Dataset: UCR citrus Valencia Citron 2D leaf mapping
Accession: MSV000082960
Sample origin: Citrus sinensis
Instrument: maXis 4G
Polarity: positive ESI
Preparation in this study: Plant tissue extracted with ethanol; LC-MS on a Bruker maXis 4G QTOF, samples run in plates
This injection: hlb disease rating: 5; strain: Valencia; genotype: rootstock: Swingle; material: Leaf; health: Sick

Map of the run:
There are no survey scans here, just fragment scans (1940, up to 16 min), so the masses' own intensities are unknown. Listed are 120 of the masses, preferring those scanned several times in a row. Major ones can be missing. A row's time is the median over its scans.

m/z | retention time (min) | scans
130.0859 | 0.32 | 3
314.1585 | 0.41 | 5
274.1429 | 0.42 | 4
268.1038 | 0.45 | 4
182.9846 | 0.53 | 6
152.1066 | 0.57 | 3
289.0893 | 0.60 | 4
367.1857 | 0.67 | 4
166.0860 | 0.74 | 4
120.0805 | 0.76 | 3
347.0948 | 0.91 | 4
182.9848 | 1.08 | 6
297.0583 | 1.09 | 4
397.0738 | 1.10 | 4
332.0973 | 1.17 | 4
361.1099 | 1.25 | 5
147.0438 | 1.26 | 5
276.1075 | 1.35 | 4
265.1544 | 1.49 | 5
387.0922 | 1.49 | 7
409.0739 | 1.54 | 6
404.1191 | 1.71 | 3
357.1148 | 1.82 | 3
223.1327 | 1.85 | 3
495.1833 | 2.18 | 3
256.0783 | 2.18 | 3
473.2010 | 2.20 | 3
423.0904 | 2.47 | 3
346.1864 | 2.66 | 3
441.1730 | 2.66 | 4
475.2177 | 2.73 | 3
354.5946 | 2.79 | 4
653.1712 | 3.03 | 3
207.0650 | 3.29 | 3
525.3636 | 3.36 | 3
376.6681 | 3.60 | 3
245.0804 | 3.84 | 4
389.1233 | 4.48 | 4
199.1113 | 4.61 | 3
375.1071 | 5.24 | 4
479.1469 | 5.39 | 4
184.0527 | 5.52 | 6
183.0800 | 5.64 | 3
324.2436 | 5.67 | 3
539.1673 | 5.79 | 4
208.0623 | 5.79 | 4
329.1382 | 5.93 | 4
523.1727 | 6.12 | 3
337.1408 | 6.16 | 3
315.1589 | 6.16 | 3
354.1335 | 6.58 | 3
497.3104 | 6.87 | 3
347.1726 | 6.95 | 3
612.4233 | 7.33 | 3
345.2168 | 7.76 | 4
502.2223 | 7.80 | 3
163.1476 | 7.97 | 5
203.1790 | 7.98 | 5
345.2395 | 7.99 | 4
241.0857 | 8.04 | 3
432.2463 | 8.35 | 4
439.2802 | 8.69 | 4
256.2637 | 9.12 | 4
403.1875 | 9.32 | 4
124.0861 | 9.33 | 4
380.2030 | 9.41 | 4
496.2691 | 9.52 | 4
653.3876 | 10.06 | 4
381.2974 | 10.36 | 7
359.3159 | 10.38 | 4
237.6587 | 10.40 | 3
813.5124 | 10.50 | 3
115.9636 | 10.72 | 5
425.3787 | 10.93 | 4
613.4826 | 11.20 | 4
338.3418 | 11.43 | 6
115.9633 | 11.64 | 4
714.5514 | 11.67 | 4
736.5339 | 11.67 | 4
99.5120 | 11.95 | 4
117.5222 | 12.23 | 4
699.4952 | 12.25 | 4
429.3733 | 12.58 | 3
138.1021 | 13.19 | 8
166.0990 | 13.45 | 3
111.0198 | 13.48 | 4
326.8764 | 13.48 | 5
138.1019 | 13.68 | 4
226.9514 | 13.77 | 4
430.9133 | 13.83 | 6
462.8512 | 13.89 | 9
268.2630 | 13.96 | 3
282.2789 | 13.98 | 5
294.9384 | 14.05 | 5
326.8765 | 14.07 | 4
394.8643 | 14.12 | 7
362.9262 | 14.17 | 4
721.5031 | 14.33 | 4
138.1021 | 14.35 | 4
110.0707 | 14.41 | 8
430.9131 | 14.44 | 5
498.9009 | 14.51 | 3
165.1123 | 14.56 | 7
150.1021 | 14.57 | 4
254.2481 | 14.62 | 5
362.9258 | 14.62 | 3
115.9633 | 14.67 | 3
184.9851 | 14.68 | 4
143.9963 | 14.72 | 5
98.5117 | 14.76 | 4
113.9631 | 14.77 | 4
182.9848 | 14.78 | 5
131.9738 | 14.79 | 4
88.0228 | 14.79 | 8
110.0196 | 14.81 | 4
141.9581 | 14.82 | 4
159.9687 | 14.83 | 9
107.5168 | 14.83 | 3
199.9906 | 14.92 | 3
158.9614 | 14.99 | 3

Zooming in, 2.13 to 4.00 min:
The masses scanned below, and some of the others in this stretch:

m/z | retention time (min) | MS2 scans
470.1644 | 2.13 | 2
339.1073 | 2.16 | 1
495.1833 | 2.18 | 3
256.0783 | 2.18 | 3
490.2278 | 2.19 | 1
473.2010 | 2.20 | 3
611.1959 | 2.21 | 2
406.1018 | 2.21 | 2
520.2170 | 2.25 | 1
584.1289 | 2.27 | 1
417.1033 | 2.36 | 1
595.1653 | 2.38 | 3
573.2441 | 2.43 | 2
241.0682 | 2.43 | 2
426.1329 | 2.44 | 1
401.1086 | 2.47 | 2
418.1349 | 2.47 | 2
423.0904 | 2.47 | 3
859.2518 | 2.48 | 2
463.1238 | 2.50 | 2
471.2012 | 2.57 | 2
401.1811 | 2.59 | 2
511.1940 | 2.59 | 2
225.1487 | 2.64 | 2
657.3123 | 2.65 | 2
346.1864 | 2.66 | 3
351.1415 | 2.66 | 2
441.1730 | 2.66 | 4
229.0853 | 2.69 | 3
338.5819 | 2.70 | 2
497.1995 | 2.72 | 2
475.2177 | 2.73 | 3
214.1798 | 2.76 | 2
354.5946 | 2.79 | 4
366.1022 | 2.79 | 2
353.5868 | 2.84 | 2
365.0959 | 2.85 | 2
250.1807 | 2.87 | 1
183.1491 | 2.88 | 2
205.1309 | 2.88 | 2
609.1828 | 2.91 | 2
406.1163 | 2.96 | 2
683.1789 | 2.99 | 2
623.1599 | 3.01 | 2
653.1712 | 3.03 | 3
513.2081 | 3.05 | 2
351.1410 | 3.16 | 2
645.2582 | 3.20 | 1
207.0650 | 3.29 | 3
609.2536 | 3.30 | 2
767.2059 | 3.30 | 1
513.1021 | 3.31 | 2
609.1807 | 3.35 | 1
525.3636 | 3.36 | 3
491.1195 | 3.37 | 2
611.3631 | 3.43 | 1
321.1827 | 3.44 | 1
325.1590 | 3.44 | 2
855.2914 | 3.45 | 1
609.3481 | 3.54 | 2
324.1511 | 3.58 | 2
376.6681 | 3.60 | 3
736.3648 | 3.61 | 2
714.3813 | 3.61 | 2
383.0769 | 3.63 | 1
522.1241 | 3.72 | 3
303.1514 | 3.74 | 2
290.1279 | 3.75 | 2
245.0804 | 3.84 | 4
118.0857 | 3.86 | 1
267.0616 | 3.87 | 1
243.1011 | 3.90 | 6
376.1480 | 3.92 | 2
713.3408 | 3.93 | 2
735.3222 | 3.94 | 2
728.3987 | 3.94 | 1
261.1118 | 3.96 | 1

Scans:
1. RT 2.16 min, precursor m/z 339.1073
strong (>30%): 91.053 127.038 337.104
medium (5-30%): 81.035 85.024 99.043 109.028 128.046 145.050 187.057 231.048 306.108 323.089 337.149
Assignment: The ion is C16H19O8+.
Annotated peaks:
81.035 C5H5O+
91.053 C7H7+
99.043 C5H7O2+
109.028 C6H5O2+
127.038 C6H7O3+
145.050 C6H9O4+ (loss of C10H10O4)
231.048 C9H11O7+ (loss of C7H8O)

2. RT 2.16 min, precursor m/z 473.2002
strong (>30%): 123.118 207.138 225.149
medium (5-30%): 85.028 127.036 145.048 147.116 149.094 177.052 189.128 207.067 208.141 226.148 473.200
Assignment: The ion is C22H33O11+.
Annotated peaks:
85.028 C4H5O2+
123.118 C9H15+
145.048 C6H9O4+
147.116 C11H15+
189.128 C13H17O+
207.138 C13H19O2+
225.149 C13H21O3+
473.200 C22H33O11+ (precursor)

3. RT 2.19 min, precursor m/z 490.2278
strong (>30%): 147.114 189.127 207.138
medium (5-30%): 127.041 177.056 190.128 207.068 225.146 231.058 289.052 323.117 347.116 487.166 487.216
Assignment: The ion is C22H36NO11+.
Annotated peaks:
189.127 C13H17O+
207.138 C13H19O2+
225.146 C13H21O3+
289.052 C11H13O9+

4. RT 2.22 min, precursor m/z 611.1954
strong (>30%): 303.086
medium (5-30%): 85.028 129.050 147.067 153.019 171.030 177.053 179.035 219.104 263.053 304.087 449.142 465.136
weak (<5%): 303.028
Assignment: Tentative: Hesperidin (C28H34O15, [M+H]+), c1(OC)ccc(C2CC(=O)c3c(O)cc(OC4OC(COC5OC(C)C(O)C(O)C5O)C(O)C(O)C4O)cc3O2)cc1O, or a close isomer. The spectrum does not separate it from 7-[(2-O-alpha-L-Rhamnopyranosyl-beta-D-glucopyranosyl)oxy]-4',5-dihydroxy-3'-methoxyflavanone (COc1cc(C2CC(=O)c3c(O)cc(OC4OC(CO)C(O)C(O)C4OC4OC(C)C(O)C(O)C4O)cc3O2)ccc1O).
Annotated peaks:
85.028 C4H5O2+
153.019 C7H5O4+
177.053 C10H9O3+
263.053 C13H11O6+
303.086 C16H15O6+
449.142 C22H25O10+ (loss of C6H10O5)

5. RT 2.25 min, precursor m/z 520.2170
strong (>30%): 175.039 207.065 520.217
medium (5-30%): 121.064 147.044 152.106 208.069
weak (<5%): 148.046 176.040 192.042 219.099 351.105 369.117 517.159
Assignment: The ion is C26H34NO10+.
Annotated peaks:
121.064 C8H9O+
147.044 C9H7O2+
152.106 C9H14NO+
175.039 C10H7O3+
207.065 C11H11O4+
351.105 C17H19O8+ (loss of C9H15NO2)
369.117 C17H21O9+ (loss of C9H13NO)
520.217 C26H34NO10+ (precursor)

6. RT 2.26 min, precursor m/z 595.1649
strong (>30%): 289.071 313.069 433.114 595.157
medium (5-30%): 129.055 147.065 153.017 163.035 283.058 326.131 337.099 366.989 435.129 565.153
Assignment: The ion is C27H31O15+.
Annotated peaks:
129.055 C6H9O3+
147.065 C6H11O4+
153.017 C7H5O4+
283.058 C16H11O5+
289.071 C15H13O6+
313.069 C17H13O6+
337.099 C9H21O13+
433.114 C21H21O10+ (loss of C6H10O5)
565.153 C26H29O14+ (loss of CH2O)

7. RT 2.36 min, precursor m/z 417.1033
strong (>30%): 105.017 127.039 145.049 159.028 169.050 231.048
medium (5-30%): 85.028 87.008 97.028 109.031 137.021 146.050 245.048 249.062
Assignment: Ion C17H21O12+, likely [M+H]+ of C17H20O12; structure open.
Annotated peaks:
85.028 C4H5O2+
87.008 C3H3O3+
97.028 C5H5O2+
105.017 C3H5O4+
127.039 C6H7O3+
145.049 C6H9O4+
159.028 C6H7O5+
169.050 C8H9O4+
231.048 C9H11O7+ (loss of C8H10O5)
245.048 C6H13O10+ (loss of C11H8O2)
249.062 C9H13O8+ (loss of C8H8O4)

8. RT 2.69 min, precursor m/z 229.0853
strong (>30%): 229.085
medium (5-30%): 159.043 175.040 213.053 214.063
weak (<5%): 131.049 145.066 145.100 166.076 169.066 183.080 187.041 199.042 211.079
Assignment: The ion is C14H13O3+.
Annotated peaks:
131.049 C9H7O+ (loss of C5H6O2)
145.066 C10H9O+ (loss of C4H4O2)
145.100 C11H13+ (loss of C3O3)
159.043 C10H7O2+ (loss of C4H6O)
175.040 C10H7O3+ (loss of C4H6)
183.080 C13H11O+ (loss of CH2O2)
213.053 C13H9O3+ (loss of CH4)
229.085 C14H13O3+ (precursor)
Candidates for C14H12O3 [M+H]+, with the chance of each:
Seselin, CC1(C)C=Cc2c(ccc3ccc(=O)oc23)O1, p=0.24
2-prop-1-en-2-yl-2,3-dihydrofuro[2,3-g]chromen-6-one, C=C(C)C1Cc2cc3oc(=O)ccc3cc2O1, p=0.07
angenomalin, C=C(C)C1Cc2c(ccc3ccc(=O)oc23)O1, p=0.05
none of these, p=0.64

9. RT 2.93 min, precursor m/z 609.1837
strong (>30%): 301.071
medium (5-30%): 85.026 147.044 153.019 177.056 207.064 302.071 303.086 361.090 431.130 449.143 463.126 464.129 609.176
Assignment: Formula C28H32O15, ion [M+H]+. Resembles Diosmin (C1(O)C(O)C(COC2OC(C)C(O)C(O)C2O)OC(Oc2cc(O)c3c(=O)cc(-c4ccc(OC)c(O)c4)oc3c2)C1O) but not peak for peak; possibly an isomer.
Annotated peaks:
301.071 C16H13O6+
303.086 C16H15O6+
463.126 C22H23O11+ (loss of C6H10O4)
609.176 C28H33O15+ (precursor)

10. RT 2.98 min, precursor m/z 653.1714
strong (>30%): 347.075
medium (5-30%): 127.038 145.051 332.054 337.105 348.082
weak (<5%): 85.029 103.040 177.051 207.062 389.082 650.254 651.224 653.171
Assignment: Ion C29H33O17+, likely [M+H]+ of C29H32O17; structure open.
Annotated peaks:
127.038 C6H7O3+
337.105 C20H17O5+
347.075 C17H15O8+
653.171 C29H33O17+ (precursor)
Candidates for C29H32O17 [M+H]+, with the chance of each:
COc1cc(-c2oc3c(OC)c(O)cc(O)c3c(=O)c2OC2OC(COC(=O)CC(C)(O)CC(=O)O)C(O)C(O)C2O)ccc1O, p=0.29
COc1cc(-c2oc3cc(O)c(OC)c(O)c3c(=O)c2OC2OC(COC(=O)CC(C)(O)CC(=O)O)C(O)C(O)C2O)ccc1O (in silico), p=0.07
none of these, p=0.64

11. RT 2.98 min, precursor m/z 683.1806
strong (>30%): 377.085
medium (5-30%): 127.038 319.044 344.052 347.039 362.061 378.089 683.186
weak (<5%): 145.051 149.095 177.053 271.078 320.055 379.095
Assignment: Ion C30H35O18+, likely [M+H]+ of C30H34O18; structure open.
Annotated peaks:
127.038 C6H7O3+
177.053 C10H9O3+
319.044 C15H11O8+
347.039 C16H11O9+
377.085 C18H17O9+
683.186 C30H35O18+ (precursor)

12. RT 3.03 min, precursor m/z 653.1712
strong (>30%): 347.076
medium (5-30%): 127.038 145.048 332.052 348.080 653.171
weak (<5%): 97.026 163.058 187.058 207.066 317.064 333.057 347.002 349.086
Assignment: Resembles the [M+H]+ spectrum of Spinacetin 3-gentiobioside (COc1cc(-c2oc3cc(O)c(OC)c(O)c3c(=O)c2OC2OC(COC3OC(CO)C(O)C(O)C3O)C(O)C(O)C2O)ccc1O, m/z 671.1818); the precursor differs by -H2O. Ion formula C29H33O17+. Most simply water lost: an anhydro form, or an in-source dehydration ion of the same compound, position undetermined. The scaffold is a hypothesis.
Annotated peaks:
127.038 C6H7O3+
145.048 C6H9O4+
163.058 C6H11O5+
347.076 C17H15O8+
653.171 C29H33O17+ (precursor)

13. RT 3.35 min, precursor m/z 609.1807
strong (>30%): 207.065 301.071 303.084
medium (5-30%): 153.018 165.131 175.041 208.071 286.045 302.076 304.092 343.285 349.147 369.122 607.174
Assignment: The ion is C28H33O15+.
Annotated peaks:
153.018 C7H5O4+
207.065 C11H11O4+
301.071 C16H13O6+
303.084 C16H15O6+
349.147 C15H25O9+

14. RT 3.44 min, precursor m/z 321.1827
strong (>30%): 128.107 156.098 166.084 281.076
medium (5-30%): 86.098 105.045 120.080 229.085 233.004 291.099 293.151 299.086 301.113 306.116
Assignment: Ion formula probably C17H25N2O4+. This scan alone may not settle the call. Some main peaks are unassigned, so the spectrum may be mixed.

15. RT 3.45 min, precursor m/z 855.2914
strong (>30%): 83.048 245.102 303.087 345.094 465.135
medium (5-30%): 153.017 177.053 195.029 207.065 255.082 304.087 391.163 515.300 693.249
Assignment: Ion C39H51O21+, likely [M+H]+ of C39H50O21; structure open.
Annotated peaks:
83.048 C5H7O+
153.017 C7H5O4+
177.053 C10H9O3+
195.029 C9H7O5+
207.065 C11H11O4+
245.102 C11H17O6+
255.082 C19H11O+
303.087 C16H15O6+
345.094 C18H17O7+
515.300 C30H43O7+

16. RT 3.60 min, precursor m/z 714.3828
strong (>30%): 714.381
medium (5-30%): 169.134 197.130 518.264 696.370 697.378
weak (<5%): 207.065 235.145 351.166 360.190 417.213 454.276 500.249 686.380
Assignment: Ion C35H52N7O9+, likely [M+H]+ of C35H51N7O9; structure open.
Annotated peaks:
169.134 C9H17N2O+
197.130 C10H17N2O2+
235.145 C13H19N2O2+
686.380 C34H52N7O8+ (loss of CO)
696.370 C35H50N7O8+ (loss of H2O)
714.381 C35H52N7O9+ (precursor)
Candidates for C35H51N7O9 [M+H]+, with the chance of each:
CC(C)C1NC(=O)C2CCCN2C(=O)C(C(C)C)NC(=O)C2CCCN2C(=O)C(C(C)O)NC(=O)CNC(=O)C(Cc2ccc(O)cc2)NC1=O (in silico), p=0.21
none of these, p=0.79

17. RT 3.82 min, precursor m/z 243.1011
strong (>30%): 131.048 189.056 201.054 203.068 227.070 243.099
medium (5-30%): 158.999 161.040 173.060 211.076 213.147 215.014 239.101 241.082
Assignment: The ion is C15H15O3+.

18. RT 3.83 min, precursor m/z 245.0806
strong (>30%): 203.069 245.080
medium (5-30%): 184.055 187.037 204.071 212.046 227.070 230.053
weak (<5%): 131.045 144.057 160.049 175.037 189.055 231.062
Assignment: Ion C14H13O4+, likely [M+H]+ of C14H12O4; structure open.
Annotated peaks:
175.037 C10H7O3+ (loss of C4H6O)
187.037 C11H7O3+ (loss of C3H6O)
189.055 C11H9O3+ (loss of C3H4O)
203.069 C12H11O3+ (loss of C2H2O)
227.070 C14H11O3+ (loss of H2O)
245.080 C14H13O4+ (precursor)
Candidates for C14H12O4 [M+H]+, with the chance of each:
7-methoxy-8-[(E)-3-oxobut-1-enyl]chromen-2-one, COc1ccc2ccc(=O)oc2c1C=CC(C)=O, p=0.12
Suberenone, COc1cc2oc(=O)ccc2cc1C=CC(C)=O, p=0.07
none of these, p=0.81

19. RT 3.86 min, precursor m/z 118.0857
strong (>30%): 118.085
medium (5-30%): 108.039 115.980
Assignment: Ion formula probably C5H12NO2+. This scan alone may not settle the call.

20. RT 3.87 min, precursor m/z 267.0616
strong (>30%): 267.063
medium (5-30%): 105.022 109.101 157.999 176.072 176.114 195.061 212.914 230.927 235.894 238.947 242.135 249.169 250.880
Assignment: Appears at about the same time as scan 18, and together they fit one molecule, C14H12O4, as [M+H]+ there and [M+Na]+ here. So this ion is probably C14H12NaO4+.

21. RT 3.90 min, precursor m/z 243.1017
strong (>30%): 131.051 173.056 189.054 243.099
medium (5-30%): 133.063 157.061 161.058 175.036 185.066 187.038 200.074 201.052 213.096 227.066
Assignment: Ion C15H15O3+, likely [M+H]+ of C15H14O3; structure open.

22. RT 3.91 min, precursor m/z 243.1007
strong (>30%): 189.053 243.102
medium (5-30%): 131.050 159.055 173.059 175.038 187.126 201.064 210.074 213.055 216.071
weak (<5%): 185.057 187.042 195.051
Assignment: The ion is C15H15O3+. Class: Coumarins and derivatives.
Annotated peaks:
131.050 C9H7O+ (loss of C6H8O2)
173.059 C11H9O2+ (loss of C4H6O)
175.038 C10H7O3+ (loss of C5H8)
189.053 C11H9O3+ (loss of C4H6)
213.055 C13H9O3+ (loss of C2H6)
243.102 C15H15O3+ (precursor)
Candidates, with the chance of each:
Auraptenol, C=C(C)C(O)Cc1c(OC)ccc2ccc(=O)oc12 as [M+H-H2O]+, p=0.05
Meranzin, COc1ccc2ccc(=O)oc2c1CC(O)C(C)(C)O as [M+H-2H2O]+, p=0.03
C=C(C)C1Cc2c(ccc3oc(=O)cc(C)c23)O1 as [M+H]+, p=0.03
none of these, p=0.89

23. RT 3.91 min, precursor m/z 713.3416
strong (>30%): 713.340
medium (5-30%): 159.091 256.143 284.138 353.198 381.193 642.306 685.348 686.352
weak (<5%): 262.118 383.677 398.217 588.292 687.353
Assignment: Ion C37H45N8O7+, likely [M+H]+ of C37H44N8O7; structure open.
Annotated peaks:
159.091 C10H11N2+
256.143 C15H18N3O+
262.118 C13H16N3O3+
284.138 C16H18N3O2+
642.306 C34H40N7O6+ (loss of C3H5NO)
685.348 C36H45N8O6+ (loss of CO)
713.340 C37H45N8O7+ (precursor)
Candidates for C37H44N8O7 [M+H]+, with the chance of each:
CC1NC(=O)CNC(=O)CNC(=O)C(Cc2ccccc2)NC(=O)C(Cc2c[nH]c3ccccc23)NC(=O)C2CCCN2C(=O)C2CCCN2C1=O (in silico), p=0.21
none of these, p=0.79

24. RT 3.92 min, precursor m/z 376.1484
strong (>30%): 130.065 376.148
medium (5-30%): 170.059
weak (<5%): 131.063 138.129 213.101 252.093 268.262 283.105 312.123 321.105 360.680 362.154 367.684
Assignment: Ion formula probably C22H22N3OS+. This scan alone may not settle the call.
Annotated peaks:
130.065 C9H8N+
131.063 C5H11N2S+
170.059 C11H8NO+
213.101 C13H13N2O+ (loss of C9H9NS)
321.105 C19H17N2OS+ (loss of C3H5N)
376.148 C22H22N3OS+ (precursor)

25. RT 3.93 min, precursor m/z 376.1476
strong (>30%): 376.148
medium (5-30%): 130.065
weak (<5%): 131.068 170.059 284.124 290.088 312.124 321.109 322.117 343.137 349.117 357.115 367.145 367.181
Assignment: Ion formula probably C22H22N3OS+. This scan alone may not settle the call.
Annotated peaks:
130.065 C9H8N+
170.059 C11H8NO+
376.148 C22H22N3OS+ (precursor)

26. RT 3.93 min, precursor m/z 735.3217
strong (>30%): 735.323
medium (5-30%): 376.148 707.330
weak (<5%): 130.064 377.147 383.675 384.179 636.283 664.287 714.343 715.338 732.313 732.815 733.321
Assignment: Elutes with scan 23, and the two masses fit one molecule, C37H44N8O7, as [M+H]+ there and [M+Na]+ here. Tentatively Citrusin II, CC1NC(=O)C2CCCN2C(=O)CNC(=O)CNC(=O)C(Cc2c[nH]c3ccccc23)NC(=O)C(Cc2ccccc2)NC(=O)C2CCCN2C1=O or a related isomer (C37H44N8O7, [M+Na]+).
Annotated peaks:
130.064 C9H8N+
707.330 C36H44N8NaO6+ (loss of CO)

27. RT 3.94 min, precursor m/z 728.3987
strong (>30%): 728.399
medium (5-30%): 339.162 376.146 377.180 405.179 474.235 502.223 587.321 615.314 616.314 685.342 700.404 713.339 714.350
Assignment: Ion formula probably C36H54N7O9+.
Annotated peaks:
502.223 C19H32N7O9+
616.314 C34H42N5O6+
700.404 C35H54N7O8+ (loss of CO)
728.399 C36H54N7O9+ (precursor)
Candidates for C36H53N7O9 [M+H]+, with the chance of each:
CC(C)CC1NC(=O)C(Cc2ccc(O)cc2)NC(=O)CNC(=O)C(CO)NC(=O)C2CCCN2C(=O)C2CCCN2C(=O)C(CC(C)C)NC1=O, p=0.15
none of these, p=0.85

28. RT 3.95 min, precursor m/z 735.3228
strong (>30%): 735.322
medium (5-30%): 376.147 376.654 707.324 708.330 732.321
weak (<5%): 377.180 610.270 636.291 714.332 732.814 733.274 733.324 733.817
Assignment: Comes out with scan 23, and the two masses fit one molecule, C37H44N8O7, as [M+H]+ there and [M+Na]+ here. Tentatively Citrusin II, CC1NC(=O)C2CCCN2C(=O)CNC(=O)CNC(=O)C(Cc2c[nH]c3ccccc23)NC(=O)C(Cc2ccccc2)NC(=O)C2CCCN2C1=O or a related isomer (C37H44N8O7, [M+Na]+). This scan alone may not settle the call.
Annotated peaks:
707.324 C36H44N8NaO6+ (loss of CO)
735.322 C37H44N8NaO7+ (precursor)

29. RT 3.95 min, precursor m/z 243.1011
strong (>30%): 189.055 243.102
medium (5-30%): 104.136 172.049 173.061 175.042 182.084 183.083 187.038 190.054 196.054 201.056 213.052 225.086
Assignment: The ion is C15H15O3+.

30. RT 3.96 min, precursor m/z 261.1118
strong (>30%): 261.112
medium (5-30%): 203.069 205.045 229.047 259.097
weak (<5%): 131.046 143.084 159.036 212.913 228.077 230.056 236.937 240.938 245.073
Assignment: Ion formula probably C15H17O4+.

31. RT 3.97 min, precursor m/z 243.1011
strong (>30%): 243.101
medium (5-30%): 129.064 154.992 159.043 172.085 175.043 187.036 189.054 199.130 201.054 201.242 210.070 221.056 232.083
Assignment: The ion is C15H15O3+.

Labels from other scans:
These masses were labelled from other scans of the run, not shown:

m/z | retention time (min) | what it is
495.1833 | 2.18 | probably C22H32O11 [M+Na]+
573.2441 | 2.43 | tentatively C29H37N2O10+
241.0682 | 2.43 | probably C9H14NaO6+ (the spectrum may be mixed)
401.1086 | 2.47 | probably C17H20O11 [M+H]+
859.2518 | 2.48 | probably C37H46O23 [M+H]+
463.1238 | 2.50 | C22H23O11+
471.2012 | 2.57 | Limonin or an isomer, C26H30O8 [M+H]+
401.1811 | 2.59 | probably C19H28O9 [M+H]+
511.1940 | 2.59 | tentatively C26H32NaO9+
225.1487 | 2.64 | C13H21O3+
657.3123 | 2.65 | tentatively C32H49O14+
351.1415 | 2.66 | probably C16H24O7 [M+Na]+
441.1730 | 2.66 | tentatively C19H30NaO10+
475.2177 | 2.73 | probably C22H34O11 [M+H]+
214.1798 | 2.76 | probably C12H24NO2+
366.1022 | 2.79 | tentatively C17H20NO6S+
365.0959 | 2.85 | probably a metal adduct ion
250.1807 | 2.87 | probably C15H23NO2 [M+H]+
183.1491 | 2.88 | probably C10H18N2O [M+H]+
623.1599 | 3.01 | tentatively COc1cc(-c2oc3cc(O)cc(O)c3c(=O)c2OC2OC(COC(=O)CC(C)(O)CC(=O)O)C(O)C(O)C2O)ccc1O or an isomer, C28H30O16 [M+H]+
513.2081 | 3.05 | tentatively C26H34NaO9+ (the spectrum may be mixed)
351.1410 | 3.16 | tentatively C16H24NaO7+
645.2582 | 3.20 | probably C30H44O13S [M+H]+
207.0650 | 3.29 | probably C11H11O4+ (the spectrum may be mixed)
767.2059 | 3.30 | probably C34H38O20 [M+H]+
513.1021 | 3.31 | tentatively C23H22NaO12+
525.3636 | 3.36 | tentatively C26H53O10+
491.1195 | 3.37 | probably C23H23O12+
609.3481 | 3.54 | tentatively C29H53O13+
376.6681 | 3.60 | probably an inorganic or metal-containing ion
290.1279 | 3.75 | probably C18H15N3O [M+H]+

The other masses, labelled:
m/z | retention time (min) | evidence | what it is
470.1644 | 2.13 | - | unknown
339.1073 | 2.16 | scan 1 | C16H19O8+
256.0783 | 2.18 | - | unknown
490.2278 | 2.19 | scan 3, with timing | probably [M+NH4]+ of the molecule that gives 495.1833 (C22H32O11)
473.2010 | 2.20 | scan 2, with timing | probably [M+H]+ of the molecule that gives 495.1833 (C22H32O11)
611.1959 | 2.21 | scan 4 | tentatively Hesperidin or an isomer, C28H34O15 [M+H]+
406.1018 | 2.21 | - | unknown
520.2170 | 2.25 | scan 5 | C26H34NO10+
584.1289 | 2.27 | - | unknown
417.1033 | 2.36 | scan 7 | probably C17H20O12 [M+H]+
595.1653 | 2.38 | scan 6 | C27H31O15+
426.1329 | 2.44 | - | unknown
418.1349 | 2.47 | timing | probably [M+NH4]+ of the molecule that gives 401.1086 (C17H20O11)
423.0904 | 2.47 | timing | probably [M+Na]+ of the molecule that gives 401.1086 (C17H20O11)
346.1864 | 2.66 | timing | probably [M+NH4]+ of the molecule that gives 351.1415 (C16H24O7)
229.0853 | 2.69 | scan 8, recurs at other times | C14H13O3+ (perhaps background, or a peak's tail)
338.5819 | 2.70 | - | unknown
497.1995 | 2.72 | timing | probably [M+Na]+ of the molecule that gives 475.2177 (C22H34O11)
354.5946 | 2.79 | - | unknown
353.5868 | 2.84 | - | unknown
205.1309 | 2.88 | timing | probably [M+Na]+ of the molecule that gives 183.1491 (C10H18N2O)
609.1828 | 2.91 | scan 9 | tentatively Diosmin or an isomer, C28H32O15 [M+H]+
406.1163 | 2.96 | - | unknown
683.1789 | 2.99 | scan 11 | probably C30H34O18 [M+H]+
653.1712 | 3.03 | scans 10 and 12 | probably C29H32O17 [M+H]+
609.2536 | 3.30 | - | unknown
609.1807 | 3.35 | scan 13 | C28H33O15+
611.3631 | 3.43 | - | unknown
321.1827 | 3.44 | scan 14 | tentatively C17H25N2O4+ (the spectrum may be mixed)
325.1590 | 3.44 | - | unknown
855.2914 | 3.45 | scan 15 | probably C39H50O21 [M+H]+
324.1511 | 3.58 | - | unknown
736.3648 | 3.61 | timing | probably [M+Na]+ of the molecule that gives 714.3813 (C35H51N7O9)
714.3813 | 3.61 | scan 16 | probably C35H51N7O9 [M+H]+
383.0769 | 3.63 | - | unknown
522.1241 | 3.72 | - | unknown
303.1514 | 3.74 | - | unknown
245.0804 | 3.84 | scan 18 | probably C14H12O4 [M+H]+
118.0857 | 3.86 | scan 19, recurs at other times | tentatively C5H12NO2+ (perhaps background, or a peak's tail)
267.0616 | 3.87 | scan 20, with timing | probably [M+Na]+ of the molecule that gives 245.0804 (C14H12O4)
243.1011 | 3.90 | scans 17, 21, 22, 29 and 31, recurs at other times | probably C15H14O3 [M+H]+ (perhaps background, or a peak's tail)
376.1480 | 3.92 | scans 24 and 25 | tentatively C22H22N3OS+
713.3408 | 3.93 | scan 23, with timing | probably [M+H]+ of the molecule that gives 735.3222 (tentatively Citrusin II or an isomer)
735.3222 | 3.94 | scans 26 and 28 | tentatively Citrusin II or an isomer, C37H44N8O7 [M+Na]+
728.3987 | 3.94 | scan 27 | tentatively C36H54N7O9+
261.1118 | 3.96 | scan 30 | tentatively C15H17O4+

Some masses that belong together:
- At 2.18 min, 3 masses probably come from one molecule, C22H32O11: 495.1833 [M+Na]+, 473.2010 [M+H]+ and 490.2278 [M+NH4]+.
- At 2.47 min, 3 masses probably come from one molecule, C17H20O11: 401.1086 [M+H]+, 423.0904 [M+Na]+ and 418.1349 [M+NH4]+.
- At 2.66 min, 2 masses probably come from one molecule, C16H24O7: 351.1415 [M+Na]+ and 346.1864 [M+NH4]+.
- At 2.73 min, 2 masses probably come from one molecule, C22H34O11: 475.2177 [M+H]+ and 497.1995 [M+Na]+.
- At 2.88 min, 2 masses probably come from one molecule, C10H18N2O: 183.1491 [M+H]+ and 205.1309 [M+Na]+.
- At 3.61 min, 2 masses probably come from one molecule, C35H51N7O9: 714.3813 [M+H]+ and 736.3648 [M+Na]+.
- At 3.84 min, 2 masses probably come from one molecule, C14H12O4: 245.0804 [M+H]+ and 267.0616 [M+Na]+.
- At 3.94 min, 2 masses probably come from one molecule, tentatively Citrusin II or an isomer (C37H44N8O7): 735.3222 [M+Na]+ and 713.3408 [M+H]+.